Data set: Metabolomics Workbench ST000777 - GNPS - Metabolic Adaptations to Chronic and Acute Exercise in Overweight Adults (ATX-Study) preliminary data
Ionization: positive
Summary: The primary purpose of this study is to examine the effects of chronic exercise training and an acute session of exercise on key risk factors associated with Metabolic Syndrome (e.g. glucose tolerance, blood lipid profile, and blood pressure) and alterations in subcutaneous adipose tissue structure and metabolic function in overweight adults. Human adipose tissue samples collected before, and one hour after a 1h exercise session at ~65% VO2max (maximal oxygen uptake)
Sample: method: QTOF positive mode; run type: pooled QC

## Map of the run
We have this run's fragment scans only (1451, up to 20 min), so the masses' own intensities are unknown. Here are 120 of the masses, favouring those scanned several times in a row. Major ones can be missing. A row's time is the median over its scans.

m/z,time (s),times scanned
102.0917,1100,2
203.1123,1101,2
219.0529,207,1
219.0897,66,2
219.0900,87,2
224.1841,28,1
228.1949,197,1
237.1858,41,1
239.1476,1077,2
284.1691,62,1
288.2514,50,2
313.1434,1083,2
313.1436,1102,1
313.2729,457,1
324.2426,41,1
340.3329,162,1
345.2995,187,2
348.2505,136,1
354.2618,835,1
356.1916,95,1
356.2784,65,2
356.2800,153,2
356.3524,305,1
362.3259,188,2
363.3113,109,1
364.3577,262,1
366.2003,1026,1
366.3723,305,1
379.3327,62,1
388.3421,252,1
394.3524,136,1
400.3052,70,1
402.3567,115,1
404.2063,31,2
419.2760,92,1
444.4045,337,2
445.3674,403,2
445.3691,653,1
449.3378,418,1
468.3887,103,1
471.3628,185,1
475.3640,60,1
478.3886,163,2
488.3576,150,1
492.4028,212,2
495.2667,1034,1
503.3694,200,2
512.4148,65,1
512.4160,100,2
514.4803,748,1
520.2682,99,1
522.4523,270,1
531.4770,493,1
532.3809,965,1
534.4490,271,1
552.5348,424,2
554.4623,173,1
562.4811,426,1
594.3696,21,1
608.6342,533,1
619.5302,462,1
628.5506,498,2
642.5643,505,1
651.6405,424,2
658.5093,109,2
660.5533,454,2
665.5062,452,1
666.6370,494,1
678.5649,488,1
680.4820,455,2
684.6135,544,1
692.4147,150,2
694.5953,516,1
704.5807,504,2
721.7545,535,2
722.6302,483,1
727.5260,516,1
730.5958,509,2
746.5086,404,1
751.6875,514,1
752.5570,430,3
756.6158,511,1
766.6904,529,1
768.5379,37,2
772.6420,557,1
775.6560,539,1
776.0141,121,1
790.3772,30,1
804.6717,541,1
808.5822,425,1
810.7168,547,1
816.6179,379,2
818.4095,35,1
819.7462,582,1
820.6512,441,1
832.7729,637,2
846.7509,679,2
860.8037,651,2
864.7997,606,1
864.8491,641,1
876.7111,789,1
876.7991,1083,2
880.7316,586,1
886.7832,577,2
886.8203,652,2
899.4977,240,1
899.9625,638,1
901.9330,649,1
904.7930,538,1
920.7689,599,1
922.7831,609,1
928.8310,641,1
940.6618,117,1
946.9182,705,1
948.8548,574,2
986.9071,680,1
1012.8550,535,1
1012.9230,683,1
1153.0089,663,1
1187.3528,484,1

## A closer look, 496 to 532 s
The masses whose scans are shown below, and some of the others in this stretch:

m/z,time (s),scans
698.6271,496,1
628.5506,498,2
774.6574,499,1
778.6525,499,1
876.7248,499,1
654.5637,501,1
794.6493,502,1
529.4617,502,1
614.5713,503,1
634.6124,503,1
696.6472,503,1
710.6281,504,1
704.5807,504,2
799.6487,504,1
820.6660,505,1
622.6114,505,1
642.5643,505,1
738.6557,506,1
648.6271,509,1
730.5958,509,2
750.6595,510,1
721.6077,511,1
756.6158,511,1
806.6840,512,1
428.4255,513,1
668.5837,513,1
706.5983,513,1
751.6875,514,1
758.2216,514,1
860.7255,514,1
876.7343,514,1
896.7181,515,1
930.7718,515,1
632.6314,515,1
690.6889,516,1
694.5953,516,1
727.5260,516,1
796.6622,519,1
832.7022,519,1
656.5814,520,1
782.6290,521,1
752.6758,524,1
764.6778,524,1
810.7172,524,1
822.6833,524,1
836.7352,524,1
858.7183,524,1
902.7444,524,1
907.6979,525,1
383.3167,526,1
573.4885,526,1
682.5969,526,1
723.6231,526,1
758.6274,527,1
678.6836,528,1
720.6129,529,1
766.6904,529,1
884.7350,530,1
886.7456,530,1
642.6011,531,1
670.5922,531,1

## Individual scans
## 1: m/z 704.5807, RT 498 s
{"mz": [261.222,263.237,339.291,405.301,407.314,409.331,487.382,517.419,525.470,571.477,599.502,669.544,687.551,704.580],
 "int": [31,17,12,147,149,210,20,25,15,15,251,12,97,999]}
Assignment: C43H78NO6+; most likely C43H74O6 as [M+NH4]+. No structure assigned.

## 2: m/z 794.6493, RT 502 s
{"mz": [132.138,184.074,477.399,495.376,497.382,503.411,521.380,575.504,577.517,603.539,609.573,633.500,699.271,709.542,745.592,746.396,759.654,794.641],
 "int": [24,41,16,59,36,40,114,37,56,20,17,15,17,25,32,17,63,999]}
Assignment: Small ions: 132.138 C7H18NO+. No confident formula. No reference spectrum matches.

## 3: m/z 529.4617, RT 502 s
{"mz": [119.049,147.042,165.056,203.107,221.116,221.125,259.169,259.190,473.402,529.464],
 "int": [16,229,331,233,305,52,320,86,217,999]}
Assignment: Losses from the precursor: C4H8 to 473.402. Peaks explained: 473.402 C31H53O3+, 259.169 C17H23O2+, 221.116 C13H17O3+, 203.107 C13H15O2+. Composition C35H61O3+; not identified further.

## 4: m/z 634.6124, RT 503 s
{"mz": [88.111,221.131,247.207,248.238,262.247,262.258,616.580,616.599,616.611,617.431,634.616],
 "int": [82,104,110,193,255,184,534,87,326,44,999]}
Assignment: Tentatively the lipid Cer 41:2;O2 (C41H79NO3, [M+H]+).

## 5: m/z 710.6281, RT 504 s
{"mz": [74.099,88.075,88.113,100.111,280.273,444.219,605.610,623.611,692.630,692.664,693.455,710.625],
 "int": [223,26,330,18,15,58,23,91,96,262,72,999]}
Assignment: Small ions: 88.113 C5H14N+, 88.075 C4H10NO+. No confident formula. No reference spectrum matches.

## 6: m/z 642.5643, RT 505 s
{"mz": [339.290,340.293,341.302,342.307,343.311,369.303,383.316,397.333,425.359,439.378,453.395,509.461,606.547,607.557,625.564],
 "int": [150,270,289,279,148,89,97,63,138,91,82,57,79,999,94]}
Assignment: Formula candidates: C38H76NO6+ 0.42. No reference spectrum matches.

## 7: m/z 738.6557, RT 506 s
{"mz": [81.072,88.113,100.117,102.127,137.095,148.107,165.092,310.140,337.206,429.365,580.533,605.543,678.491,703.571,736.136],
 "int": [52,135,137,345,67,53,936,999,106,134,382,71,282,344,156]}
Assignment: Small ions: 102.127 C6H16N+, 88.113 C5H14N+. No confident formula. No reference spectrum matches.

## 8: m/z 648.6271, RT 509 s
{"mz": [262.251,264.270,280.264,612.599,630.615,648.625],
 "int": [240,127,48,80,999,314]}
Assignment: Ion formula probably C42H82NO3+. This spectrum alone may not be enough to confirm it.

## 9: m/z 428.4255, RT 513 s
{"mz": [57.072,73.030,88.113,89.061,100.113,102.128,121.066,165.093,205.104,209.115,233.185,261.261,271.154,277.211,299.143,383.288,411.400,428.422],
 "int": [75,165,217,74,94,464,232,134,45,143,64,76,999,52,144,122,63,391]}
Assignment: Small ions: 102.128 C6H16N+, 100.113 C6H14N+, 88.113 C5H14N+. No confident formula. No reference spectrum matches.

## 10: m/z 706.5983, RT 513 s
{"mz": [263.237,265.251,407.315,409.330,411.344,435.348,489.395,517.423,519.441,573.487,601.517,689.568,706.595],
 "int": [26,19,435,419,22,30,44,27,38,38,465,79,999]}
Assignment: Lipid: TG 40:3 (C43H76O6, [M+NH4]+).

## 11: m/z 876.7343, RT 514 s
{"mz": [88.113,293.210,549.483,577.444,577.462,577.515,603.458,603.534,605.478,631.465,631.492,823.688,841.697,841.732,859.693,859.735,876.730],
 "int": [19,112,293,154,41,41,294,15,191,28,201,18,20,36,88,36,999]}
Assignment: Assigned product ions: 631.492 C39H67O6+, 605.478 C37H65O6+, 603.534 C39H71O4+, 577.444 C35H61O6+, 293.210 C18H29O3+. Composition C53H98NO8+; not identified further.

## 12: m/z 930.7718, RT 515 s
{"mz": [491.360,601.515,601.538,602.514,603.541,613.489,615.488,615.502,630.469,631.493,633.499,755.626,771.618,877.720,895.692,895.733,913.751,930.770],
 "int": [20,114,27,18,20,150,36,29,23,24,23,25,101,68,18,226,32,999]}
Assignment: Losses from the precursor: H2O + NH3 to 895.733. Composition C57H104NO8+; not identified further. Likely class: Glycerolipids.

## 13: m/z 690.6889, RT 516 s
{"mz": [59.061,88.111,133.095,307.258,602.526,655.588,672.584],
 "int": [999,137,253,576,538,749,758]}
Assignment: Small ions: 88.111 C5H14N+, 59.061 C2H7N2+. No confident formula. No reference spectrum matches.

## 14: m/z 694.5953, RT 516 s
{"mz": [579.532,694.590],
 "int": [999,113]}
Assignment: Ion formula probably C42H80NO6+.

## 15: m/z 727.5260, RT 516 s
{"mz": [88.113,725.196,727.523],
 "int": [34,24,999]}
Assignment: Comes out with scan 10, and the two masses fit one molecule, C43H76O6, as [M+NH4]+ there and [M+K]+ here. So this ion is probably C43H76KO6+.

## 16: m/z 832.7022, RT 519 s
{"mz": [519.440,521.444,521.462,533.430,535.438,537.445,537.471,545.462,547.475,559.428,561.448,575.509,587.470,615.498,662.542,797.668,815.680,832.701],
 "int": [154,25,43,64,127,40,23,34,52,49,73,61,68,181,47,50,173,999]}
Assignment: Losses from the precursor: NH3 to 815.680, H2O + NH3 to 797.668. No confident formula. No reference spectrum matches. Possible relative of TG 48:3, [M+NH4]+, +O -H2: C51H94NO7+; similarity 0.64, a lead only.

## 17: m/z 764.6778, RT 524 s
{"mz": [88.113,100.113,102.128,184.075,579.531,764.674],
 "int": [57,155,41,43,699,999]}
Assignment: Small ions: 102.128 C6H16N+, 88.113 C5H14N+. No confident formula. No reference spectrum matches.

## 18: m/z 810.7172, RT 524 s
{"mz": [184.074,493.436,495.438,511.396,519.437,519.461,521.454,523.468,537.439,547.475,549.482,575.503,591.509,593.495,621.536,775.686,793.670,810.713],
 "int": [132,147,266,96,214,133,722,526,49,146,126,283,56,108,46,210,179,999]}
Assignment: Ion formula probably C49H96NO7+. This spectrum alone may not be enough to confirm it.

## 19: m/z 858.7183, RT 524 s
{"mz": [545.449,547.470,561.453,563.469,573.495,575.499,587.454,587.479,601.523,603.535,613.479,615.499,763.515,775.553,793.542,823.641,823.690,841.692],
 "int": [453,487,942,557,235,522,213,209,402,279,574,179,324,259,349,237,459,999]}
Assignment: Losses from the precursor: NH3 to 841.692. Ion formula probably C51H97NNaO7+. This ion alone may not settle the call.

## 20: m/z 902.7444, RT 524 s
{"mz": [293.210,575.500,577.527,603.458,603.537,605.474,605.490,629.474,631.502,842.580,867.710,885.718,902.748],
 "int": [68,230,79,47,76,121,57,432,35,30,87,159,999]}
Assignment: Losses from the precursor: NH3 to 885.718, H2O + NH3 to 867.710. Composition C55H100NO8+; not identified further.

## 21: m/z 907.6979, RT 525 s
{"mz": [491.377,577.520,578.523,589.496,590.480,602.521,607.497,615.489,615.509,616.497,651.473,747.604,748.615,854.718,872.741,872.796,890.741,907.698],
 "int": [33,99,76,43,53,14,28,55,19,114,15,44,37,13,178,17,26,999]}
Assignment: Composition C55H96NaO8+; not identified further. This ion alone may not settle the call.

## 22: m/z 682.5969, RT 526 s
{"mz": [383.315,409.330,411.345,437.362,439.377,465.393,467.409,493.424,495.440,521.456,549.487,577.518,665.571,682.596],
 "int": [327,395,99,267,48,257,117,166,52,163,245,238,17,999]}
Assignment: Lipid: TG 38:1 (C41H76O6, [M+NH4]+).

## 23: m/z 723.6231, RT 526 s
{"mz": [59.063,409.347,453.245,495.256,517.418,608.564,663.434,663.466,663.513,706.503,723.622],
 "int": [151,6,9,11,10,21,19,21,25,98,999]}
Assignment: Composition C43H83N2O6+; not identified further. This ion alone may not settle the call.

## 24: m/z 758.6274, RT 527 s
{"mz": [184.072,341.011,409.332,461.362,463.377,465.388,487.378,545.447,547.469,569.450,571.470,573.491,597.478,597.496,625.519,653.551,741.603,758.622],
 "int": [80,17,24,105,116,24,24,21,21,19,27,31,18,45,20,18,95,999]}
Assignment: Assigned ions: 463.377 C29H51O4+, 461.362 C29H49O4+. Level 4: C47H84NO6+.

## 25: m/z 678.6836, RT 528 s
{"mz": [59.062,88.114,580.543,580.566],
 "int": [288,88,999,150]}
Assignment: Likely inorganic or metal-containing ion.

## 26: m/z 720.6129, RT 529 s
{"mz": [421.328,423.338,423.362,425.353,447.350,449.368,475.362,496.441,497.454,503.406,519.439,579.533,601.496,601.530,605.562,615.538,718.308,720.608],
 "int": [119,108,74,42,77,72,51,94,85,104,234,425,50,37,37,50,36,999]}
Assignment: triacylglycerol; TG 41:3; C44H78O6; [M+NH4]+. Sum composition; the individual chains are not resolved.

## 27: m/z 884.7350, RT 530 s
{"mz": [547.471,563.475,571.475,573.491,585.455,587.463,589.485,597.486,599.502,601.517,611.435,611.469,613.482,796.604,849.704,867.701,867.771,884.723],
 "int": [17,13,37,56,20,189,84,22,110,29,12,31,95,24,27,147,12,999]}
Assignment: C55H98NO7+; most likely C55H94O7 as [M+NH4]+. No structure assigned.

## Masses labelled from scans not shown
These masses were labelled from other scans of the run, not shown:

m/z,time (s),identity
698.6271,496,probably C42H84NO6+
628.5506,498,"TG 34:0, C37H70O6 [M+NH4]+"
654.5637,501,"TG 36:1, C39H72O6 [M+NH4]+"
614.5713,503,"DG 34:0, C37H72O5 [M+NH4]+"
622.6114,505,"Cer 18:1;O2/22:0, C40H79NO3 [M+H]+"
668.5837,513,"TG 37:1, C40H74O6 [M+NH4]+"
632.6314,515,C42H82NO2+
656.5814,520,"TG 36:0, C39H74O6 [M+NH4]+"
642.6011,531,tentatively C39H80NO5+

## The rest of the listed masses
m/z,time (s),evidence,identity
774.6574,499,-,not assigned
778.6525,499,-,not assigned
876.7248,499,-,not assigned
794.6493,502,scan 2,not assigned
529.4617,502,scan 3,C35H61O3+
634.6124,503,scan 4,"tentatively Cer 41:2;O2, C41H79NO3 [M+H]+"
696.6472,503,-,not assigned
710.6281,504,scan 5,not assigned
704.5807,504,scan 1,probably C43H74O6 [M+NH4]+
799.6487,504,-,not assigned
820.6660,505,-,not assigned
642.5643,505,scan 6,not assigned
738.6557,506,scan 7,not assigned
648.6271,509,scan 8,tentatively C42H82NO3+
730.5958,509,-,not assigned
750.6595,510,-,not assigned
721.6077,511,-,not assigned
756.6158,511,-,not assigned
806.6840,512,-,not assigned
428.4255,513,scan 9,not assigned
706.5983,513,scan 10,"TG 40:3, C43H76O6 [M+NH4]+"
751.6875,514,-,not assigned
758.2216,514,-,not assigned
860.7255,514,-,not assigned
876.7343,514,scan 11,probably C53H98NO8+
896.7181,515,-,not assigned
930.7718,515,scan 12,C57H104NO8+
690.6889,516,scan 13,not assigned
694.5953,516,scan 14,tentatively C42H80NO6+
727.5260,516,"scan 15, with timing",probably [M+K]+ of the molecule that gives 706.5983 (TG 40:3)
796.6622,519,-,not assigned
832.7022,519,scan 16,not assigned
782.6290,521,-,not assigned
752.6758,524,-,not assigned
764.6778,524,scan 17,not assigned
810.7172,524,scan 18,tentatively C49H96NO7+
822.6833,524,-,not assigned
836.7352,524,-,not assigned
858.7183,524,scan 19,tentatively C51H97NNaO7+
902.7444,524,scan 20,C55H100NO8+
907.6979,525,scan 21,probably C55H96NaO8+
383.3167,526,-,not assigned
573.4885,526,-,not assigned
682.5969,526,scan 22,"TG 38:1, C41H76O6 [M+NH4]+"
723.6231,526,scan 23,probably C43H83N2O6+
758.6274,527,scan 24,C47H84NO6+
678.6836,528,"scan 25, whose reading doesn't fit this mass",not assigned
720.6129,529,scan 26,"TG 41:3, C44H78O6 [M+NH4]+"
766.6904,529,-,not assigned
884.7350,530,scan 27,probably C55H94O7 [M+NH4]+
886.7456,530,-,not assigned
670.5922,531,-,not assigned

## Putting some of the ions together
- At 513 s, 2 masses probably come from one molecule, TG 40:3 (C43H76O6): 706.5983 [M+NH4]+ and 727.5260 [M+K]+.